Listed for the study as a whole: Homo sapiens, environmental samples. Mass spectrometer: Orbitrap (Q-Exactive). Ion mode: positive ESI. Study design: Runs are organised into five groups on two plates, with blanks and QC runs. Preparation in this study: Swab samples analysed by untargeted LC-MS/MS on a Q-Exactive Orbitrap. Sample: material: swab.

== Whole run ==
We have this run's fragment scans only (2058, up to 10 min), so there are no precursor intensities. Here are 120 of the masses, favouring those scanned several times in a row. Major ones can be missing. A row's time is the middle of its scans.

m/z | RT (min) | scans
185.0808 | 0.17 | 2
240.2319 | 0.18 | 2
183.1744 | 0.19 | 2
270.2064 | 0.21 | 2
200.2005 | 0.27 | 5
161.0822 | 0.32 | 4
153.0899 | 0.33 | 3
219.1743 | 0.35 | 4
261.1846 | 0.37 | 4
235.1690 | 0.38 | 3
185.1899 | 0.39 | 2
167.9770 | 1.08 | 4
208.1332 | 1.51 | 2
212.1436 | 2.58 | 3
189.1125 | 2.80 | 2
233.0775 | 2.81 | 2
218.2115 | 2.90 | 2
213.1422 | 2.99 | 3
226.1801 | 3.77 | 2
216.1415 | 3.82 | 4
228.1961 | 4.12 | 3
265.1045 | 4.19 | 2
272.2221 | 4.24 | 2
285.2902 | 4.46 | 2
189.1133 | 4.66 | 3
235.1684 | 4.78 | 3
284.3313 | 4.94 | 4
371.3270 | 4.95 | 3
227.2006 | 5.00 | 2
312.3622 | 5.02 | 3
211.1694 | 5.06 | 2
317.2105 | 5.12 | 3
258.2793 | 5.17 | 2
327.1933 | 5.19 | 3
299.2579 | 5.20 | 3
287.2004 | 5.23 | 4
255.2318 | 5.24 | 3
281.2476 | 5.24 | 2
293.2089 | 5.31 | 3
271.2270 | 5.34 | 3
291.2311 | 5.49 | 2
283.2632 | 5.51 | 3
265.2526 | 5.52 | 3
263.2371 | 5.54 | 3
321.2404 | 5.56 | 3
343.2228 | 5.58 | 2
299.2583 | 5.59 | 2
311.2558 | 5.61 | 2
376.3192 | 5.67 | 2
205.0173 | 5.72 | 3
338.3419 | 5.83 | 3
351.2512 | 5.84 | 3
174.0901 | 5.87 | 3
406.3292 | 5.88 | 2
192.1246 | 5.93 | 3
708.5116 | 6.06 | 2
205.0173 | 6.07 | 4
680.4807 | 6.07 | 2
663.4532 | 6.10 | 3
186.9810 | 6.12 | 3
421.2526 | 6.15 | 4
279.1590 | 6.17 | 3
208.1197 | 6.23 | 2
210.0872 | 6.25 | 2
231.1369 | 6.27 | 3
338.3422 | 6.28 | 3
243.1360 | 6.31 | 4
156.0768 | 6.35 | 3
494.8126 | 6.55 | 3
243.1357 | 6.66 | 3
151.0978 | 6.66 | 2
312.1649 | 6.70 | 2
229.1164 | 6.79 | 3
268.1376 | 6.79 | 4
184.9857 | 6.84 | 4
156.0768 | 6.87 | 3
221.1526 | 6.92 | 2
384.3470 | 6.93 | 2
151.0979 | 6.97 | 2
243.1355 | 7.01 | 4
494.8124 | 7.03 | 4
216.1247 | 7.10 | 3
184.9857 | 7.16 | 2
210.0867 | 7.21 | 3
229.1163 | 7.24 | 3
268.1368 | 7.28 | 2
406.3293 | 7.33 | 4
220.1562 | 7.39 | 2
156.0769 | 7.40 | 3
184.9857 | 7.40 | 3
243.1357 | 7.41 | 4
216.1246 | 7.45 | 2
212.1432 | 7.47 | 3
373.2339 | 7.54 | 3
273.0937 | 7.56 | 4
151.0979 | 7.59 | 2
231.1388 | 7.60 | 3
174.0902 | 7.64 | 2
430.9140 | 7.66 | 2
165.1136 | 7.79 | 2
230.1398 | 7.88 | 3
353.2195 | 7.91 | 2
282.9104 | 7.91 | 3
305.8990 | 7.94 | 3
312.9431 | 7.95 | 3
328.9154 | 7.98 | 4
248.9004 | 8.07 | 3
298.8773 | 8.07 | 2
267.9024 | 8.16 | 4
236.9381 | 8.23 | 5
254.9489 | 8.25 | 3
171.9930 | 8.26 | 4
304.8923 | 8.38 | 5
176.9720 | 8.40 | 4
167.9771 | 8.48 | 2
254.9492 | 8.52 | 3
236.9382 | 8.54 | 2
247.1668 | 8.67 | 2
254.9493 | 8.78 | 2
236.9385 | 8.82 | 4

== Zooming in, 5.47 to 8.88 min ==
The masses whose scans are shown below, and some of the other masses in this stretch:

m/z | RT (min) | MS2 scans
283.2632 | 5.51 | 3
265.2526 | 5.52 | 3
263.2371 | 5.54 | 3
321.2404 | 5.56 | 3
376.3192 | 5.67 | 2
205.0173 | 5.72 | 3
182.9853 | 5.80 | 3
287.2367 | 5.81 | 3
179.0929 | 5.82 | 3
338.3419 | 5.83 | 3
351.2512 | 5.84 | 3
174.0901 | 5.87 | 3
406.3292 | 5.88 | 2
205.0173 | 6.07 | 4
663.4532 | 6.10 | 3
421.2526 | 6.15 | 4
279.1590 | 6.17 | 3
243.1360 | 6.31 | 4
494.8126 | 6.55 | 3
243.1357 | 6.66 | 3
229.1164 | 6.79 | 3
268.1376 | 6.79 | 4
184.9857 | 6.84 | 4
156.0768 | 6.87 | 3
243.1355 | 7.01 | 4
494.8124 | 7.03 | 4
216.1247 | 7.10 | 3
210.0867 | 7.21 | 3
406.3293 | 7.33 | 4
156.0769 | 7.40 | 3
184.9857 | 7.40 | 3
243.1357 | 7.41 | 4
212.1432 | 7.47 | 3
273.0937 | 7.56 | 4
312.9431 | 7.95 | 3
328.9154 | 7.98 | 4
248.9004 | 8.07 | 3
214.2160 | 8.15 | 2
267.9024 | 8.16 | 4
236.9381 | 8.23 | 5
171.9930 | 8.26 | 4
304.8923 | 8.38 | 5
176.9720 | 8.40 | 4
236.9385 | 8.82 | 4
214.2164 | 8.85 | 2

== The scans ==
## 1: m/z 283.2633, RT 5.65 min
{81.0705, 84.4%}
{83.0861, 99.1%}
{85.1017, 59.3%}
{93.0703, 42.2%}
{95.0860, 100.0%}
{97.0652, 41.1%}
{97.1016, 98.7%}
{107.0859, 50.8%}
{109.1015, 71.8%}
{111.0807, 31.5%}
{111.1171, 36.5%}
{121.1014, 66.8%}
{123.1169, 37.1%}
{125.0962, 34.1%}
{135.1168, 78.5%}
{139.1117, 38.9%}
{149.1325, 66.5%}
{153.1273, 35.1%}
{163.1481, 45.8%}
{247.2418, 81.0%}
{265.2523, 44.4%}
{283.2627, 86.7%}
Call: Level 3: C18H34O2 | [M+H]+ | FA 18:1 or isomer. Compound class: fatty acid.
Peaks:
- 283.2627 = precursor
- 153.1273 = C10H17O+
- 149.1325 = C11H17+
- 139.1117 = C9H15O+
- 135.1168 = C10H15+
- 125.0962 = C8H13O+
- 123.1169 = C9H15+
- 121.1014 = C9H13+
- 111.1171 = C8H15+
- 111.0807 = C7H11O+
- 109.1015 = C8H13+
- 107.0859 = C8H11+
- 97.1016 = C7H13+
- 97.0652 = C6H9O+
- 95.0860 = C7H11+

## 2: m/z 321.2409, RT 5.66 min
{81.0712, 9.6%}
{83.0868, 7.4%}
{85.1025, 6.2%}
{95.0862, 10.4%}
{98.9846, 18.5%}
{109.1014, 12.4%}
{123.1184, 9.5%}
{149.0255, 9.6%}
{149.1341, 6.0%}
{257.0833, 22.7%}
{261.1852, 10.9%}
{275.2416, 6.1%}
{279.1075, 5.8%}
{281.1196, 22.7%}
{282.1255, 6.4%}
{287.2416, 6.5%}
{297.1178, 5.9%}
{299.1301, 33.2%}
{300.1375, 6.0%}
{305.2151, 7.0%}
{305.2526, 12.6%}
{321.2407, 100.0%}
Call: Tentative composition C18H34NaO3+. This scan alone may not settle the call.

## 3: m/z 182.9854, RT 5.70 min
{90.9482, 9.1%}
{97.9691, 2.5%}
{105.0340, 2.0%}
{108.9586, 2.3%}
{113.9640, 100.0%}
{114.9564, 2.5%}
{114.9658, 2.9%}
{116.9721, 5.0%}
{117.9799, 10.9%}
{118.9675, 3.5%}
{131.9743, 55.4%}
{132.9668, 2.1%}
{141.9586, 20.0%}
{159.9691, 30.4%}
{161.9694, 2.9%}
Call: Likely inorganic or metal-containing ion. Estimated probability 0.80.

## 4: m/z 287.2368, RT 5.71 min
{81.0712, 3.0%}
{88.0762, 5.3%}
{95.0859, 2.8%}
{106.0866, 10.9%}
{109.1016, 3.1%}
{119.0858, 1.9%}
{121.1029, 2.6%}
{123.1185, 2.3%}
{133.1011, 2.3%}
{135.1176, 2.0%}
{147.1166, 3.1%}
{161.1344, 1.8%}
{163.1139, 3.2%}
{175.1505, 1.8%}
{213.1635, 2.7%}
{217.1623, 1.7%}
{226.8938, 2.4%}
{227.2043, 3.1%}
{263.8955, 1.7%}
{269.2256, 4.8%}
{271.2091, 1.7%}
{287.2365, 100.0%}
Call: The ion is C20H31O+.

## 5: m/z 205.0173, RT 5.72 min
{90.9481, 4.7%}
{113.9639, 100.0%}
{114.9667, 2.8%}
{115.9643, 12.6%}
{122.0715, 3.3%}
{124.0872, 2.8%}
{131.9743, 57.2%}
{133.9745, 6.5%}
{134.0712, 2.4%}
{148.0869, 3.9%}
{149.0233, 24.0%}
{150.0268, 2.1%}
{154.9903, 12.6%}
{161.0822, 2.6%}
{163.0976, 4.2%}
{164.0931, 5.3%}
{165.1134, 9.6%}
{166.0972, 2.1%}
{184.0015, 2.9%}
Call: Reads as iron adduct ion (FeC7H9N4+). Estimated probability 0.77.

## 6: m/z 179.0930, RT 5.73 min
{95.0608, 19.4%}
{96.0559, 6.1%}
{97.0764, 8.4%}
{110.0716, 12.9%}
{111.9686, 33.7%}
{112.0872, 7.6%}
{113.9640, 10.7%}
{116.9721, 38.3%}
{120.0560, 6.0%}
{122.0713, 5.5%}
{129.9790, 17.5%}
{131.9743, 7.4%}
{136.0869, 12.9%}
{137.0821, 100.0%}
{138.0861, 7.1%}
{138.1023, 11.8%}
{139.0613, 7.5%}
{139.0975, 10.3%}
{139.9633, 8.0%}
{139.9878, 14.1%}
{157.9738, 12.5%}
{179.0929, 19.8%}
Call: Tentative composition C8H11N4O+. This scan alone may not settle the call. Estimated probability 0.86.
Peaks:
- 179.0929 = precursor
- 139.0613 = C5H7N4O+
- 137.0821 = C6H9N4+
- 136.0869 = C7H10N3+
- 122.0713 = C6H8N3+
- 120.0560 = C6H6N3+
- 112.0872 = C5H10N3+
- 110.0716 = C5H8N3+
- 97.0764 = C5H9N2+
- 96.0559 = C4H6N3+
- 95.0608 = C5H7N2+

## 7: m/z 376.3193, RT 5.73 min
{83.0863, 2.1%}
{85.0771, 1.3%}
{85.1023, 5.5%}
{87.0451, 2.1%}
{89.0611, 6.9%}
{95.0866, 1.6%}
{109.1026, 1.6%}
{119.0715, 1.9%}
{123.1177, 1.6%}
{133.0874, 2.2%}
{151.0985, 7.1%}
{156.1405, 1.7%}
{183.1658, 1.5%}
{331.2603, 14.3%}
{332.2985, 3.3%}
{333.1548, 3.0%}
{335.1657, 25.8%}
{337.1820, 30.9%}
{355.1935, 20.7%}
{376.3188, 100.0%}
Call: Low-mass fragments fit 151.0985 C7H11N4+, 123.1177 C9H15+, 83.0863 C6H11+.

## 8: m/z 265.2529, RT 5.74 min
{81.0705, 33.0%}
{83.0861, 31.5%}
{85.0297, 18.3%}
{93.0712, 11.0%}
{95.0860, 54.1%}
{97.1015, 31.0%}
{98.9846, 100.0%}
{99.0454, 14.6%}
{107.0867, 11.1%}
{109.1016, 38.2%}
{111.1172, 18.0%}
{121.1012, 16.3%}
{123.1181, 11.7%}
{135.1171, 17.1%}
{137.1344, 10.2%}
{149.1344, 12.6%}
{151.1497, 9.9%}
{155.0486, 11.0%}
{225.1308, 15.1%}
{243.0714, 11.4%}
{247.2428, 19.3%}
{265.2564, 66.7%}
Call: Elutes with scan 1, and the two masses fit one molecule, C18H34O2, as [M+H]+ there and [M+H-H2O]+ here. Without that clue: Mass differences fit H2O to 247.2428. Low-mass fragments fit 135.1171 C10H15+, 121.1012 C9H13+, 111.1172 C8H15+, 109.1016 C8H13+, 97.1015 C7H13+, 95.0860 C7H11+, 83.0861 C6H11+, 81.0705 C6H9+.

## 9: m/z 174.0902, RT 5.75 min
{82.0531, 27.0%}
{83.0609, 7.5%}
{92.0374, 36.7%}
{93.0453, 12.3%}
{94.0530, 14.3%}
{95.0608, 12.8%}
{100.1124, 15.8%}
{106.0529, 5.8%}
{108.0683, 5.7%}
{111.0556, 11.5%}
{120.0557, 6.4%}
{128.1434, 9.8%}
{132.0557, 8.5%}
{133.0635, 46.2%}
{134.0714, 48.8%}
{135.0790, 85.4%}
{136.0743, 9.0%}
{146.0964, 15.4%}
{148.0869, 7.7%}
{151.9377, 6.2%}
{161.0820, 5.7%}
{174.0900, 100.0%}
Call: Mass differences fit CO to 146.0964. Low-mass fragments fit 146.0964 C10H12N+, 134.0714 C7H8N3+, 132.0557 C7H6N3+, 120.0557 C6H6N3+, 100.1124 C6H14N+.

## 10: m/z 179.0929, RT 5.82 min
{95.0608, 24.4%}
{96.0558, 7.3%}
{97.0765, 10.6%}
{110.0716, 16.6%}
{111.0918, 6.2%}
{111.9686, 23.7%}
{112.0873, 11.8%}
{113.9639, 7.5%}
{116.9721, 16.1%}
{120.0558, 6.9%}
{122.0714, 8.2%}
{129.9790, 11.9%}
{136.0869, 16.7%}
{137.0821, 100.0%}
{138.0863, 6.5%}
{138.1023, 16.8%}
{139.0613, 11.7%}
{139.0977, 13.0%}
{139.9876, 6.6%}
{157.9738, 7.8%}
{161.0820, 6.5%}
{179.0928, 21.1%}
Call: Ion C8H11N4O+, likely [M+H]+ of C8H10N4O; structure open. Estimated probability 0.82.
Peaks:
- 179.0928 = precursor
- 161.0820 = C8H9N4+
- 139.0613 = C5H7N4O+
- 137.0821 = C6H9N4+
- 136.0869 = C7H10N3+
- 122.0714 = C6H8N3+
- 120.0558 = C6H6N3+
- 112.0873 = C5H10N3+
- 111.0918 = C6H11N2+
- 110.0716 = C5H8N3+
- 97.0765 = C5H9N2+
- 96.0558 = C4H6N3+
- 95.0608 = C5H7N2+

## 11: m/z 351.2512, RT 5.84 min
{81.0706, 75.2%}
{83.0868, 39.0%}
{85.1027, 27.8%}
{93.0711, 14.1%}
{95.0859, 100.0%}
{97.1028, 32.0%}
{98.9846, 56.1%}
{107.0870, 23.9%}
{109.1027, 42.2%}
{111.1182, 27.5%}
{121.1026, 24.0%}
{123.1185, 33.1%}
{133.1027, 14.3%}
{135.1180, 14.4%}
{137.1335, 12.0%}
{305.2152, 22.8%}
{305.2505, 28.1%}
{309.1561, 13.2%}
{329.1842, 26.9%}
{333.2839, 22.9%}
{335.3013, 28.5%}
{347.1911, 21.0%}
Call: Low-mass fragments fit 137.1335 C10H17+, 135.1180 C10H15+, 95.0859 C7H11+, 81.0706 C6H9+.

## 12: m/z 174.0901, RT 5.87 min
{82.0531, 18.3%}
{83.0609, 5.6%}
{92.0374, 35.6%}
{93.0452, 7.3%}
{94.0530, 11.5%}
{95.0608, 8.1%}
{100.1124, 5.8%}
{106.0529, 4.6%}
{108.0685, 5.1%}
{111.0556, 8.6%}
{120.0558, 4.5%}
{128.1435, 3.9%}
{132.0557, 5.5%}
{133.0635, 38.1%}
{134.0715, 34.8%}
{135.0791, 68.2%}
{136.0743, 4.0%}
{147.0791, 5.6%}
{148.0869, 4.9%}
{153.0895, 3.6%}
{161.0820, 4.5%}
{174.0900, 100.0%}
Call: Low-mass fragments fit 134.0715 C7H8N3+, 132.0557 C7H6N3+, 120.0558 C6H6N3+.

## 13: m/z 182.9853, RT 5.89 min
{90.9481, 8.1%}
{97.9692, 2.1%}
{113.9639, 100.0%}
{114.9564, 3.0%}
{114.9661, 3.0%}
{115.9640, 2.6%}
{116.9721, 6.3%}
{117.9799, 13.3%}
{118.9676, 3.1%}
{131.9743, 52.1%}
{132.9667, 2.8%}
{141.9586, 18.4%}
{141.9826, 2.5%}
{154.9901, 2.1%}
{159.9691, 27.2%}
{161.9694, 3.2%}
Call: Likely inorganic or metal-containing ion. Estimated probability 0.80.

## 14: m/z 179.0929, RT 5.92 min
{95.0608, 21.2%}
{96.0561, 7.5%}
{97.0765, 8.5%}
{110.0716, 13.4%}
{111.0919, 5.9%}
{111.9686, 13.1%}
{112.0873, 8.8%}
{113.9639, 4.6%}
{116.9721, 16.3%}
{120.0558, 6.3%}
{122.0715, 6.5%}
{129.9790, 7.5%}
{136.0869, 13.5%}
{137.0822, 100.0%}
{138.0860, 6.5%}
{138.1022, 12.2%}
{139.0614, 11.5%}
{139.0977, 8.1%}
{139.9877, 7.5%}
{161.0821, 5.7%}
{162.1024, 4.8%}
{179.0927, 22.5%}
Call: Ion C8H11N4O+, likely [M+H]+ of C8H10N4O; structure open. Estimated probability 0.83.
Peaks:
- 179.0927 = precursor
- 161.0821 = C8H9N4+
- 139.0614 = C5H7N4O+
- 137.0822 = C6H9N4+
- 136.0869 = C7H10N3+
- 122.0715 = C6H8N3+
- 120.0558 = C6H6N3+
- 112.0873 = C5H10N3+
- 111.0919 = C6H11N2+
- 110.0716 = C5H8N3+
- 97.0765 = C5H9N2+
- 96.0561 = C4H6N3+
- 95.0608 = C5H7N2+

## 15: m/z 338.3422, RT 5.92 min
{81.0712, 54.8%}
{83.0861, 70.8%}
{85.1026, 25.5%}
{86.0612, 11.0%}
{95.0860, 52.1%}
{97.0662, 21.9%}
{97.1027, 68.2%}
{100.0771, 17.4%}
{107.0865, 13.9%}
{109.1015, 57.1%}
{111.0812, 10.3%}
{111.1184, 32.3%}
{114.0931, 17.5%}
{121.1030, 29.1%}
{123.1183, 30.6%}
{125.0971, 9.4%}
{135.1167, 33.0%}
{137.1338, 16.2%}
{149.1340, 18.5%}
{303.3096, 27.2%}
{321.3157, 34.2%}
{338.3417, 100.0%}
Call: A weak lead: FA 22:1 amide, C22H43NO, [M+H]+. Estimated probability 0.52.
Peaks:
- 338.3417 = precursor
- 321.3157 = C22H41O+
- 149.1340 = C11H17+
- 137.1338 = C10H17+
- 135.1167 = C10H15+
- 125.0971 = C8H13O+
- 111.0812 = C7H11O+
- 109.1015 = C8H13+
- 107.0865 = C8H11+
- 95.0860 = C7H11+
- 86.0612 = C4H8NO+
- 83.0861 = C6H11+
- 81.0712 = C6H9+

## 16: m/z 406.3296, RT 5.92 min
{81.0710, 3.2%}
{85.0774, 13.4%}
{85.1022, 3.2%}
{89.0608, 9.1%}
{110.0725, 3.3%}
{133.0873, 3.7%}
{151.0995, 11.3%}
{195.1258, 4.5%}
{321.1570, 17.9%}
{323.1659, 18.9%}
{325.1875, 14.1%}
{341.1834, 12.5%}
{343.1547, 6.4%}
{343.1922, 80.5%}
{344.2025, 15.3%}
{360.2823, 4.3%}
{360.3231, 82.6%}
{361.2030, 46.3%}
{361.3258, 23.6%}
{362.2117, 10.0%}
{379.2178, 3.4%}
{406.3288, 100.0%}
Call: Tentative composition C23H45NNaO3+. This ion alone may not settle the call. Some main peaks are unassigned, so the spectrum may be mixed.

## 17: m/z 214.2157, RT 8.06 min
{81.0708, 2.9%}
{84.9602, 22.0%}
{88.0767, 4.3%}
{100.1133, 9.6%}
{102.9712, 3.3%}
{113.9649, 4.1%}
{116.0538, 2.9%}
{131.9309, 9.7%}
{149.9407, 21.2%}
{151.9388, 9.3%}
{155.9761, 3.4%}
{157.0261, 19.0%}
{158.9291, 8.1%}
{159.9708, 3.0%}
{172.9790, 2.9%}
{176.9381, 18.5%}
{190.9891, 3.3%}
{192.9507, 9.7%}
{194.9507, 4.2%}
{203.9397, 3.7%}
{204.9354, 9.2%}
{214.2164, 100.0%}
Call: Low-mass fragments fit 88.0767 C4H10NO+.

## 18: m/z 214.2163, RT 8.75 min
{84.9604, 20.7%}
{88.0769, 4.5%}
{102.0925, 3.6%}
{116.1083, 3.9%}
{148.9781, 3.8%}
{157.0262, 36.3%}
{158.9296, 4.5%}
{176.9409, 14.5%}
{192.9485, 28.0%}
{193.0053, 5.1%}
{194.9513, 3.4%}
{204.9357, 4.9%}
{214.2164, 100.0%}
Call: Tentative composition C13H28NO+. This spectrum alone may not be enough to confirm it.

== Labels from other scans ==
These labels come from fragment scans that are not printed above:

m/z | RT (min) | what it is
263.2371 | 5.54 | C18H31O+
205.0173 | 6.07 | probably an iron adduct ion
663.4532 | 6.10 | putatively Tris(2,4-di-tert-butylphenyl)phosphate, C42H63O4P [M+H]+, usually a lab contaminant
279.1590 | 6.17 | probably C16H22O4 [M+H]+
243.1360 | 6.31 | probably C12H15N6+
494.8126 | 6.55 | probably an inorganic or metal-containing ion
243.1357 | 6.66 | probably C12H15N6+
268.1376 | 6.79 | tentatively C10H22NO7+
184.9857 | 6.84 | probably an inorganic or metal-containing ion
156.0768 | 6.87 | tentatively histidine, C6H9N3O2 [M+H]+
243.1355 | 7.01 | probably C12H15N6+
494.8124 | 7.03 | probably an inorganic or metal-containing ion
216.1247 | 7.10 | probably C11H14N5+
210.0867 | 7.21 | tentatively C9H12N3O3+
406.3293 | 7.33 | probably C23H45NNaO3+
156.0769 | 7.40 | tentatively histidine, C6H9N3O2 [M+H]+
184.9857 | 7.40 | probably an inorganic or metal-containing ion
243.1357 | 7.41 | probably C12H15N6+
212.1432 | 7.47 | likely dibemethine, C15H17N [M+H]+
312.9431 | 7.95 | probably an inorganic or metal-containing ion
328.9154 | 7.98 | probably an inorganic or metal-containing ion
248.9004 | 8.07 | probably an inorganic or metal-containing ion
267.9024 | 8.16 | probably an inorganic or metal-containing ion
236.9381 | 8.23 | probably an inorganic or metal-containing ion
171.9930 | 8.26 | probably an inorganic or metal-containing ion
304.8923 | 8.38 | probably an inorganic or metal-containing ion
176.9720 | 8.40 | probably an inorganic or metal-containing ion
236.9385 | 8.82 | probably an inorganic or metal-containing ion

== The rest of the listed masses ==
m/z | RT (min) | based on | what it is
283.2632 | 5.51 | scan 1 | tentatively FA 18:1 or an isomer, C18H34O2 [M+H]+
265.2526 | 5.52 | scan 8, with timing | probably [M+H-H2O]+ of the molecule that gives 283.2632 (tentatively FA 18:1 or an isomer)
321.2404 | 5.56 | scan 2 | tentatively C18H34NaO3+
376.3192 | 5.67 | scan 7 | unknown
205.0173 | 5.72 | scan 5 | probably an iron adduct ion
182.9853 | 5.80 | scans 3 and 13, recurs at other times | probably an inorganic or metal-containing ion (perhaps background, or a peak's tail)
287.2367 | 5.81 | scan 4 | probably C20H31O+
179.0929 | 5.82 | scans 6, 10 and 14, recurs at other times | probably C8H10N4O [M+H]+ (perhaps background, or a peak's tail)
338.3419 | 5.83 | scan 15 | tentatively FA 22:1 amide, C22H43NO [M+H]+, usually a lab contaminant
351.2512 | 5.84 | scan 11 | unknown
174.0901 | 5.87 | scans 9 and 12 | unknown
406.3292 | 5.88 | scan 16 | tentatively C23H45NNaO3+ (the spectrum may be mixed)
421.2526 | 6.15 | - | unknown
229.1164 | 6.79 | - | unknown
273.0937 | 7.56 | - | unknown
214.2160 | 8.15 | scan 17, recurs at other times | unknown (perhaps background, or a peak's tail)
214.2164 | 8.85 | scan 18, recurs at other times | tentatively C13H28NO+ (perhaps background, or a peak's tail)

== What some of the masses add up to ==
- At 5.51 min, 2 masses probably come from one molecule, tentatively FA 18:1 or an isomer (C18H34O2): 283.2632 [M+H]+ and 265.2526 [M+H-H2O]+.